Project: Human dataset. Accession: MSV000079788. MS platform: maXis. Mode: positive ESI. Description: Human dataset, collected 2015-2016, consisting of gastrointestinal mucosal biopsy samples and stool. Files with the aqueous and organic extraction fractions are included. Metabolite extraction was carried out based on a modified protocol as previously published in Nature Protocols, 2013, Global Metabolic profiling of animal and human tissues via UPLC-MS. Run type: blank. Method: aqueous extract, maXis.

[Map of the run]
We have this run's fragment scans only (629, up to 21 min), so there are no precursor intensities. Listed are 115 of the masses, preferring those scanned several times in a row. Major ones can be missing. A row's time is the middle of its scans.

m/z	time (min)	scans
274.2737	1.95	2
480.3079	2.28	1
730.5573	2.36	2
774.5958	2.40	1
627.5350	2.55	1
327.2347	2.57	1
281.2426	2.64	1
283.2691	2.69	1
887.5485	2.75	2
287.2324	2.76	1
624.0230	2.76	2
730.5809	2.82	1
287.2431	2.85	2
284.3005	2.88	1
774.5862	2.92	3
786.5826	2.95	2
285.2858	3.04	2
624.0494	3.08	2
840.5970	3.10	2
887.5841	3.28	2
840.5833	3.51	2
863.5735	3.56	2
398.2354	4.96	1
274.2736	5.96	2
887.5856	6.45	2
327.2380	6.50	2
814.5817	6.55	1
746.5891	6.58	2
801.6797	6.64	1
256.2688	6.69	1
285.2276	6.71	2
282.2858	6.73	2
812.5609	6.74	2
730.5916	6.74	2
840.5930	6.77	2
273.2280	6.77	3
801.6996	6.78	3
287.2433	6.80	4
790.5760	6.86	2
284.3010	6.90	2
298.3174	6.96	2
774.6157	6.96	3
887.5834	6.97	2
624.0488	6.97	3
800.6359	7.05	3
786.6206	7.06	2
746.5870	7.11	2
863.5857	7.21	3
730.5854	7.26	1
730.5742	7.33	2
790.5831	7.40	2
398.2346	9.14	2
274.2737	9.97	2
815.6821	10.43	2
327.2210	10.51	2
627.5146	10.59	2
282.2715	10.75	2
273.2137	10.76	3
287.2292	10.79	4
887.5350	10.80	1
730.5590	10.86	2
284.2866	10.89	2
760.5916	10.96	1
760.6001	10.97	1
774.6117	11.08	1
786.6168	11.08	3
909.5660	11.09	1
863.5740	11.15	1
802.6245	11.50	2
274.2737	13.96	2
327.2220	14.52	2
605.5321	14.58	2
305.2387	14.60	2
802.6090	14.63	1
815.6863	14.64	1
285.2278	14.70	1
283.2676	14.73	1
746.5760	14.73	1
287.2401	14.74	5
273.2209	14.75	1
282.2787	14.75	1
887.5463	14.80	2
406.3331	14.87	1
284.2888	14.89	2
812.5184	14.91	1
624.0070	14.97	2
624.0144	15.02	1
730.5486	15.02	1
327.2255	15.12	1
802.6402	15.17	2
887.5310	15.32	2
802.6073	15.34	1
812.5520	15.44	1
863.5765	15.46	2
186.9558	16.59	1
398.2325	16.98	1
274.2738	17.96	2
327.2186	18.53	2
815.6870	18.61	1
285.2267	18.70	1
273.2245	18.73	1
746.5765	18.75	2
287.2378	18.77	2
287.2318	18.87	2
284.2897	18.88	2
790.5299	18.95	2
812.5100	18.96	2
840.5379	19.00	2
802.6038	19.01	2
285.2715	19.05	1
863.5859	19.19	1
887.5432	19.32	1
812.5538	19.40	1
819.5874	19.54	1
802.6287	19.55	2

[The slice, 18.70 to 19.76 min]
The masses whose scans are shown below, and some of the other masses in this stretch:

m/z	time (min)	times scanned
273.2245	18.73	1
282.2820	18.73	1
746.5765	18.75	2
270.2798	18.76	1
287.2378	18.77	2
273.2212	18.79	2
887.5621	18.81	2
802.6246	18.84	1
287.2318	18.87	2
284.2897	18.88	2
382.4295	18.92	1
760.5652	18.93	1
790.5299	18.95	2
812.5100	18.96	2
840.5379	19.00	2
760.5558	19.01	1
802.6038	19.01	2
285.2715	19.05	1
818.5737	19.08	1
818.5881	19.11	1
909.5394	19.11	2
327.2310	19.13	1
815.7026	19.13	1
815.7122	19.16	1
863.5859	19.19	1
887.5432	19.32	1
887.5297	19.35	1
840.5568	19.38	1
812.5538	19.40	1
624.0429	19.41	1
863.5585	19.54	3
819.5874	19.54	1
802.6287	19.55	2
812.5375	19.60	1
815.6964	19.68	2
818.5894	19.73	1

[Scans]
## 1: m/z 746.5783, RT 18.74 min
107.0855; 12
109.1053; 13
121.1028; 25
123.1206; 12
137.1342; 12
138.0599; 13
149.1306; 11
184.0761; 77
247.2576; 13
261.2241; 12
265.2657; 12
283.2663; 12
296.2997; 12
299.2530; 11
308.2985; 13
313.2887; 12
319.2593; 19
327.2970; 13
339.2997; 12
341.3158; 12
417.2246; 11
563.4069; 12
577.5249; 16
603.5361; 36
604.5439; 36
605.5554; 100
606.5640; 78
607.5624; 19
Precursor loses C2H8NO4P to 605.5554. Low-mass fragments fit 107.0855 C8H11+. No formula scored well. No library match.

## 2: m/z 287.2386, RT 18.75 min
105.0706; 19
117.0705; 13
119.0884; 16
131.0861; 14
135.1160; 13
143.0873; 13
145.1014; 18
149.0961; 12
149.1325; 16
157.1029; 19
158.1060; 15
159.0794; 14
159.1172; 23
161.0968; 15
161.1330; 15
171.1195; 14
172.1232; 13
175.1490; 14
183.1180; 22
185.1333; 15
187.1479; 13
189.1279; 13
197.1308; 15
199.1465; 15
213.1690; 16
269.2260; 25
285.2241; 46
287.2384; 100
Best ion formula, uncertain: C20H31O+.
Assigned peaks:
105.0706 = C8H9+
117.0705 = C9H9+
131.0861 = C10H11+
135.1160 = C10H15+
145.1014 = C11H13+
149.0961 = C10H13O+
149.1325 = C11H17+
159.0794 = C11H11O+
159.1172 = C12H15+
161.0968 = C11H13O+
161.1330 = C12H17+
175.1490 = C13H19+
185.1333 = C14H17+
187.1479 = C14H19+
189.1279 = C13H17O+ loss of C7H14
199.1465 = C15H19+ loss of C5H12O
269.2260 = C20H29+ loss of H2O
287.2384 = precursor

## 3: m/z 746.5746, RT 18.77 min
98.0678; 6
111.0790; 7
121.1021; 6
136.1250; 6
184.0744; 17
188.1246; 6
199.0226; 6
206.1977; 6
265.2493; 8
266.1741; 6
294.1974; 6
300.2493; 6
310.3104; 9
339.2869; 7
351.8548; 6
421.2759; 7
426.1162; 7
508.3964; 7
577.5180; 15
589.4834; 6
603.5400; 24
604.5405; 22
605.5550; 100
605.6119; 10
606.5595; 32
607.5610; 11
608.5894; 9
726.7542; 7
Precursor loses C2H8NO4P to 605.5550. Low-mass fragments fit 121.1021 C9H13+. No formula scored well. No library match.

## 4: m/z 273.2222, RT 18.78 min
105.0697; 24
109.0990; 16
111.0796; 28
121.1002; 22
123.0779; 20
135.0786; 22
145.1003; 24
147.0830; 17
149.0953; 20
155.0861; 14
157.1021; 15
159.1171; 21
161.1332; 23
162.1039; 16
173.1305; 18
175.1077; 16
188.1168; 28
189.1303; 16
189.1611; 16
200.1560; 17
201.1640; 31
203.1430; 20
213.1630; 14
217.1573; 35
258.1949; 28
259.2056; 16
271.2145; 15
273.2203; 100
Best ion formula, uncertain: C19H29O+.
Assigned peaks:
105.0697 = C8H9+
111.0796 = C7H11O+
121.1002 = C9H13+
145.1003 = C11H13+
149.0953 = C10H13O+
159.1171 = C12H15+
161.1332 = C12H17+
173.1305 = C13H17+
201.1640 = C15H21+ loss of C4H8O
203.1430 = C14H19O+ loss of C5H10
213.1630 = C16H21+ loss of C3H8O
217.1573 = C15H21O+ loss of C4H8
259.2056 = C18H27O+ loss of CH2

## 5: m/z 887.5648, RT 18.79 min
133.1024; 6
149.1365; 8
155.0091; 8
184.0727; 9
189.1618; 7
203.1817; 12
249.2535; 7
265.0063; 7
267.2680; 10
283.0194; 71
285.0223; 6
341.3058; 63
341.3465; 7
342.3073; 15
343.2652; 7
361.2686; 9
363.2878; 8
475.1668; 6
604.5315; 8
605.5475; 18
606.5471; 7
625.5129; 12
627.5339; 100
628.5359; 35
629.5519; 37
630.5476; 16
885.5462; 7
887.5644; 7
Ion C47H84O13P+, likely [M+H]+ of C47H83O13P; structure open. A better scan would help confirm this.
Assigned peaks:
155.0091 = C3H8O5P+
189.1618 = C14H21+
267.2680 = C18H35O+
283.0194 = C8H12O9P+
341.3058 = C21H41O3+
363.2878 = C23H39O3+
605.5475 = C39H73O4+
627.5339 = C41H71O4+
629.5519 = C41H73O4+
887.5644 = precursor

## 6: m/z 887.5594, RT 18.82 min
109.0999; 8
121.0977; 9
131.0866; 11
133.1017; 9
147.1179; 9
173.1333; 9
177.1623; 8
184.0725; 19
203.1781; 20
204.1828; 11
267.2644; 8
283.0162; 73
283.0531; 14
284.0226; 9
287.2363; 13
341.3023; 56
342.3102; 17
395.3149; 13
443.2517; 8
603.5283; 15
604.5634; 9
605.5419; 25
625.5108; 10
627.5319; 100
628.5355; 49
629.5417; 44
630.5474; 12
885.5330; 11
Ion C47H84O13P+, likely [M+H]+ of C47H83O13P; structure open. A better scan would help confirm this.
Assigned peaks:
109.0999 = C8H13+
133.1017 = C10H13+
173.1333 = C13H17+
177.1623 = C13H21+
203.1781 = C15H23+
283.0162 = C15H8O4P+
287.2363 = C20H31O+
341.3023 = C21H41O3+
395.3149 = C24H43O4+
627.5319 = C41H71O4+

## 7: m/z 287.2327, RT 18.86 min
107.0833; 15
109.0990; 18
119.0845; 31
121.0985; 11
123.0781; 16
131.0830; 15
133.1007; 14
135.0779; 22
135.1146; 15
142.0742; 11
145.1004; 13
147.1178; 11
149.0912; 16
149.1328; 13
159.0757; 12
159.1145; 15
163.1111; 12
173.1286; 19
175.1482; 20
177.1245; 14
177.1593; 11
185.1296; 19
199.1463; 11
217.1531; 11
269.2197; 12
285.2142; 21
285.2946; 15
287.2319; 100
Low-mass fragments fit 149.1328 C11H17+. No formula scored well. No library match.

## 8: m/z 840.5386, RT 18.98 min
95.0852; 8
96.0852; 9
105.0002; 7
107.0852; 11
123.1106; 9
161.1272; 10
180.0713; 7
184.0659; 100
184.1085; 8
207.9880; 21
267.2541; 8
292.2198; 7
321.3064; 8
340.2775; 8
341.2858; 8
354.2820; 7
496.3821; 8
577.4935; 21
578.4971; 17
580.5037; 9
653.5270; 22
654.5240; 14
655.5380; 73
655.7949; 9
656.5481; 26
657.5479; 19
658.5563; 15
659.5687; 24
Low-mass fragments fit 107.0852 C8H11+, 95.0852 C7H11+. No formula scored well. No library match.

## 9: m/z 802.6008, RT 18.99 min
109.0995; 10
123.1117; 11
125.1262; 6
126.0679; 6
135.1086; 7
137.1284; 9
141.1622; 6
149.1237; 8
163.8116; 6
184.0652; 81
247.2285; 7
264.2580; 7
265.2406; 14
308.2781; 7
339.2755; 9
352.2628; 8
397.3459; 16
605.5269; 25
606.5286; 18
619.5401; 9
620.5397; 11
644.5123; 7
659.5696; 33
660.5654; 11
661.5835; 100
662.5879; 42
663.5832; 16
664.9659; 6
Precursor loses C2H8NO4P to 661.5835. Low-mass fragments fit 141.1622 C10H21+. No formula scored well. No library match.

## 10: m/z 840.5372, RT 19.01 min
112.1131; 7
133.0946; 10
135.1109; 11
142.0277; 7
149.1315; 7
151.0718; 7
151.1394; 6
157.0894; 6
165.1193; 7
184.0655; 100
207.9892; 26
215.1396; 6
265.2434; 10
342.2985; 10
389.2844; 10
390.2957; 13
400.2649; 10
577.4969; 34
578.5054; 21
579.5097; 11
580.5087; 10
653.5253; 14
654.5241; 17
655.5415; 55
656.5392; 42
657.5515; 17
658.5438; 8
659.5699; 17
Low-mass fragments fit 112.1131 C7H14N+. No formula scored well. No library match.

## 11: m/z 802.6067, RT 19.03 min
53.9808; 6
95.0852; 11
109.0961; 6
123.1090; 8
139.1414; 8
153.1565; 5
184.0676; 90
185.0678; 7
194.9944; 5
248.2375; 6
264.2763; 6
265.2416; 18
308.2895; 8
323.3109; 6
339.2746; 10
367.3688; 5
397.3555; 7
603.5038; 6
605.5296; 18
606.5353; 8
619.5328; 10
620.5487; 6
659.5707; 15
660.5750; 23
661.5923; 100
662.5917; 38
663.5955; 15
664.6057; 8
Precursor loses C2H8NO4P to 661.5923. Low-mass fragments fit 95.0852 C7H11+. No formula scored well. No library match.

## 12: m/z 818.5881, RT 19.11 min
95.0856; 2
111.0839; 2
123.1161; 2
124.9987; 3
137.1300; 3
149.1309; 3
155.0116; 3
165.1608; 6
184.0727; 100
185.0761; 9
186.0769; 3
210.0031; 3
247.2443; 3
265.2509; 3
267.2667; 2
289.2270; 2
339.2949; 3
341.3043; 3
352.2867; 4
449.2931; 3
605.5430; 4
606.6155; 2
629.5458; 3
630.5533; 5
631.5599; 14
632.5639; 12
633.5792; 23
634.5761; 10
Ion C44H85NO10P+, likely [M+H]+ of C44H84NO10P; structure open.
Assigned peaks:
184.0727 = C5H15NO4P+
630.5533 = C37H77NO4P+
633.5792 = C41H77O4+
634.5761 = C40H76NO4+

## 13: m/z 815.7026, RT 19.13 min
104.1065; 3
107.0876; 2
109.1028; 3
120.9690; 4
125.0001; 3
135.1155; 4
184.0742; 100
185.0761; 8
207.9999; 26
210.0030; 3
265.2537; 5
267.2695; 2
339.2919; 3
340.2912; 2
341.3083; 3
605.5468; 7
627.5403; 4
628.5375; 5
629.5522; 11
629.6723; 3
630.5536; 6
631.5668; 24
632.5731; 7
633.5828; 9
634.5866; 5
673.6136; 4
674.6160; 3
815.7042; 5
sphingomyelin; SM 42:1;O2; C47H95N2O6P; [M+H]+.
Assigned peaks:
207.9999 = C5H7NO6P+
265.2537 = C18H33O+
630.5536 = C37H77NO4P+
815.7042 = precursor

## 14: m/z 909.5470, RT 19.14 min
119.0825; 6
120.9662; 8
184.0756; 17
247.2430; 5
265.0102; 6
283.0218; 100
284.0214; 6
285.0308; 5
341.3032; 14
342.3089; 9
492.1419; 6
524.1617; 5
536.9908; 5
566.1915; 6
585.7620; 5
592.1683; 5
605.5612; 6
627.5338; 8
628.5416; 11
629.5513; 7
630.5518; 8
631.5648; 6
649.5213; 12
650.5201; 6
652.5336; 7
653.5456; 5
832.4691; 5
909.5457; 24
A weak lead: PI 38:4, C47H83O13P, [M+Na]+.
Assigned peaks:
247.2430 = C18H31+
341.3032 = C21H41O3+
909.5457 = precursor

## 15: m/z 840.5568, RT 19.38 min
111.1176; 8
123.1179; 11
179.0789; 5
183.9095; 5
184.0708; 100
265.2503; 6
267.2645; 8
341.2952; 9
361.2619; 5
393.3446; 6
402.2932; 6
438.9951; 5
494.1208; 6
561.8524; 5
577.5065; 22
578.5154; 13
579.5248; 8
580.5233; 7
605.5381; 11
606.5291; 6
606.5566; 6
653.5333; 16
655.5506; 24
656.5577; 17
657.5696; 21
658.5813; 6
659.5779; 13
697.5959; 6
Low-mass fragments fit 123.1179 C9H15+, 111.1176 C8H15+. No formula scored well. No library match.

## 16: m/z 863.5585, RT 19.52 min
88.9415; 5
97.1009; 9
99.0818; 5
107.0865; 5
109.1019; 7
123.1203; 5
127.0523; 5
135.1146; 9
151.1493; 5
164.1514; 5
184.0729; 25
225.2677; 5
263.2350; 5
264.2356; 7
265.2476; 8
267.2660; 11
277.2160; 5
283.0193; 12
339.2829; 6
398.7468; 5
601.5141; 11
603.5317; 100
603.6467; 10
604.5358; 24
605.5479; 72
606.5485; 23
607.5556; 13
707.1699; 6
Ion C45H84O13P+, likely [M+H]+ of C45H83O13P; structure open.
Assigned peaks:
97.1009 = C7H13+
107.0865 = C8H11+
109.1019 = C8H13+
127.0523 = C3H12O3P+
263.2350 = C18H31O+
267.2660 = C18H35O+
277.2160 = C18H29O2+
283.0193 = C8H12O9P+
603.5317 = C39H71O4+
605.5479 = C39H73O4+

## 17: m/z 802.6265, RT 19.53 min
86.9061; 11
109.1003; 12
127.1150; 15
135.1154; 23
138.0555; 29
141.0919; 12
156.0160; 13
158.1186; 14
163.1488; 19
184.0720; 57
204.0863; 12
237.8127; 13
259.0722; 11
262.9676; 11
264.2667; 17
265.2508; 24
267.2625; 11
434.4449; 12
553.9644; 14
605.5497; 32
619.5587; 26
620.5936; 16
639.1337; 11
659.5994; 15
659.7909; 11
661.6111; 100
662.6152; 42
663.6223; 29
Best ion formula, uncertain: C45H89NO8P+.
Assigned peaks:
109.1003 = C8H13+
135.1154 = C10H15+
138.0555 = C7H8NO2+
141.0919 = C8H13O2+
163.1488 = C12H19+
184.0720 = C5H15NO4P+
204.0863 = C8H14NO5+
259.0722 = C11H16O5P+
264.2667 = C18H34N+
265.2508 = C18H33O+
605.5497 = C39H73O4+
620.5936 = C40H78NO3+
659.5994 = C43H79O4+
661.6111 = C43H81O4+

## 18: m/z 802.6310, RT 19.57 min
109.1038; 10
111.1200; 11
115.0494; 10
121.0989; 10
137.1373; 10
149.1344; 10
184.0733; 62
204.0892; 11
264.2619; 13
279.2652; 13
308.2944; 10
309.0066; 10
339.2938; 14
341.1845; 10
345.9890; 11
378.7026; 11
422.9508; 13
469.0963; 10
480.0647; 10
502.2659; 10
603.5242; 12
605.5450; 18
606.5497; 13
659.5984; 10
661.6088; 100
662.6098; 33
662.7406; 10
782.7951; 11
Best ion formula, uncertain: C45H89NO8P+. Class: Glycerophospholipids.
Assigned peaks:
184.0733 = C5H15NO4P+
279.2652 = C19H35O+
308.2944 = C20H38NO+
341.1845 = C18H30O4P+
659.5984 = C43H79O4+
661.6088 = C43H81O4+

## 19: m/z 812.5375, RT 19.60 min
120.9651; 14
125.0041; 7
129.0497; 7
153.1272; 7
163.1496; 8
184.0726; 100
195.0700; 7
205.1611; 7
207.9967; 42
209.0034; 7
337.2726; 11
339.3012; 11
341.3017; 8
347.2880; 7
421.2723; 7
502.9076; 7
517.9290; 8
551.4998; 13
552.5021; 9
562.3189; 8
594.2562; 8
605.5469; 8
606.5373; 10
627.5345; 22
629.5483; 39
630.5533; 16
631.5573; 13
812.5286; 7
Best ion formula, uncertain: C44H79NO10P+.
Assigned peaks:
153.1272 = C10H17O+
184.0726 = C5H15NO4P+
209.0034 = C2H10O9P+
337.2726 = C21H37O3+
339.3012 = C25H39+
341.3017 = C21H41O3+
551.4998 = C35H67O4+
605.5469 = C39H73O4+
627.5345 = C41H71O4+
629.5483 = C41H73O4+

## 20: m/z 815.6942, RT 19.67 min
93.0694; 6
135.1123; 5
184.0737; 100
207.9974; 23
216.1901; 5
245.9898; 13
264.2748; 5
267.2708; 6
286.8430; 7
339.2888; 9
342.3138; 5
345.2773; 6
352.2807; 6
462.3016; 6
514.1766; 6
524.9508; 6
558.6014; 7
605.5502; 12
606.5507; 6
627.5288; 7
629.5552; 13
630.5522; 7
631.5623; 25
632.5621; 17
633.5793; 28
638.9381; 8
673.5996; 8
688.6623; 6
[M+H]+ of SM 42:1;O2, C47H95N2O6P (rule-based lipid annotation). Sum composition; the individual chains are not resolved.
Assigned peaks:
93.0694 = C7H9+
135.1123 = C5H15N2O2+
342.3138 = C24H40N+
345.2773 = C23H37O2+
352.2807 = C21H38NO3+

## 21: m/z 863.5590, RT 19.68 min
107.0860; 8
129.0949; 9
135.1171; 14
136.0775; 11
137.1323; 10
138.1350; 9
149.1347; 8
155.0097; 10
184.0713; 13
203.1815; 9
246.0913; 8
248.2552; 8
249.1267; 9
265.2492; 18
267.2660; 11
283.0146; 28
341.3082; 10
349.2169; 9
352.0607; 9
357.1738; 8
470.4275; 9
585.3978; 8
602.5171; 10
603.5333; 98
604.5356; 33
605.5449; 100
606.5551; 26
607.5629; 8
Ion C45H84O13P+, likely [M+H]+ of C45H83O13P; structure open.
Assigned peaks:
107.0860 = C8H11+
135.1171 = C10H15+
137.1323 = C10H17+
155.0097 = C3H8O5P+
249.1267 = C18H17O+
267.2660 = C18H35O+
283.0146 = C15H8O4P+
349.2169 = C24H29O2+
585.3978 = C32H57O9+
603.5333 = C39H71O4+
607.5629 = C39H75O4+

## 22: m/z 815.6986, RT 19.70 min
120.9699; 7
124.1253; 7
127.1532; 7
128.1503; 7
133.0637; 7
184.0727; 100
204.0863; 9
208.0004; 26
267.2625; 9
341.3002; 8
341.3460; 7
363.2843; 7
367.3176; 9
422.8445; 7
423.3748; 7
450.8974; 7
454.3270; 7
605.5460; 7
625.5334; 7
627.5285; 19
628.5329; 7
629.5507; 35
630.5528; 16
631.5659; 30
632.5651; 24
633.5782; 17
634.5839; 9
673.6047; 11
SM 42:1;O2, C47H95N2O6P, [M+H]+; sphingomyelin by its class-specific fragments. Only the total of carbons and double bonds is known.
Assigned peaks:
133.0637 = C9H9O+
184.0727 = C5H15NO4P+
208.0004 = C5H7NO6P+
367.3176 = C23H43O3+
454.3270 = C22H49NO6P+
634.5839 = C37H81NO4P+

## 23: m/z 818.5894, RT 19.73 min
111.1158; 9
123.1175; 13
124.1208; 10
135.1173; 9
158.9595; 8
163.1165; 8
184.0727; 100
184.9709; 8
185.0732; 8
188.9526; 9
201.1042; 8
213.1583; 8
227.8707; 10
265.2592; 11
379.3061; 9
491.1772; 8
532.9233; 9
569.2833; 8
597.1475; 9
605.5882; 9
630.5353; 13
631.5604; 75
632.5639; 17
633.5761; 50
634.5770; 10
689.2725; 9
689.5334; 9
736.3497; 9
Level 3: PS 38:1 | C44H84NO10P | [M+H]+.
Assigned peaks:
111.1158 = C8H15+
123.1175 = C9H15+
135.1173 = C10H15+
379.3061 = C20H43O6+
689.5334 = C42H73O7+

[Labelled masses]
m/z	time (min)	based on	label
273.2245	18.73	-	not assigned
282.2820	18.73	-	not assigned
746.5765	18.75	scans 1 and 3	not assigned
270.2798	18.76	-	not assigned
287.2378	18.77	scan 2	tentatively C20H31O+
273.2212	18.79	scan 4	tentatively C19H29O+
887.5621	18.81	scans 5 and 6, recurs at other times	probably C47H83O13P [M+H]+ (perhaps background, or a peak's tail)
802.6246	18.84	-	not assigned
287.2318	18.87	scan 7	not assigned
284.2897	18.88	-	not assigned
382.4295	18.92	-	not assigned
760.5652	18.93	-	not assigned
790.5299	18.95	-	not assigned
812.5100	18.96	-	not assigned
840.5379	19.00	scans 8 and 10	not assigned
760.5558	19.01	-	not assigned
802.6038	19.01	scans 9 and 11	not assigned
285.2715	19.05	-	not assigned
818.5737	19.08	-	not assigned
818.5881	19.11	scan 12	probably C44H84NO10P [M+H]+
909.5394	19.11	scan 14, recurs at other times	tentatively PI 38:4, C47H83O13P [M+Na]+ (perhaps background, or a peak's tail)
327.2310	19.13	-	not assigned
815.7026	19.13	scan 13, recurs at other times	SM 42:1;O2, C47H95N2O6P [M+H]+ (perhaps background, or a peak's tail)
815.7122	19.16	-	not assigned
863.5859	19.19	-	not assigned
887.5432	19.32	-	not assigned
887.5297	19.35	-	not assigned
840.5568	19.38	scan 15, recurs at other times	not assigned (perhaps background, or a peak's tail)
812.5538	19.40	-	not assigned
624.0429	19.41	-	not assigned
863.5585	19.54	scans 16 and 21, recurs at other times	probably C45H83O13P [M+H]+ (perhaps background, or a peak's tail)
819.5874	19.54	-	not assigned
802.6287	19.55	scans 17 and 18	tentatively C45H89NO8P+
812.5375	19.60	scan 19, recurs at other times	tentatively C44H79NO10P+ (perhaps background, or a peak's tail)
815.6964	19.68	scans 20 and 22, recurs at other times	SM 42:1;O2, C47H95N2O6P [M+H]+ (perhaps background, or a peak's tail)
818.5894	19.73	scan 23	PS 38:1, C44H84NO10P [M+H]+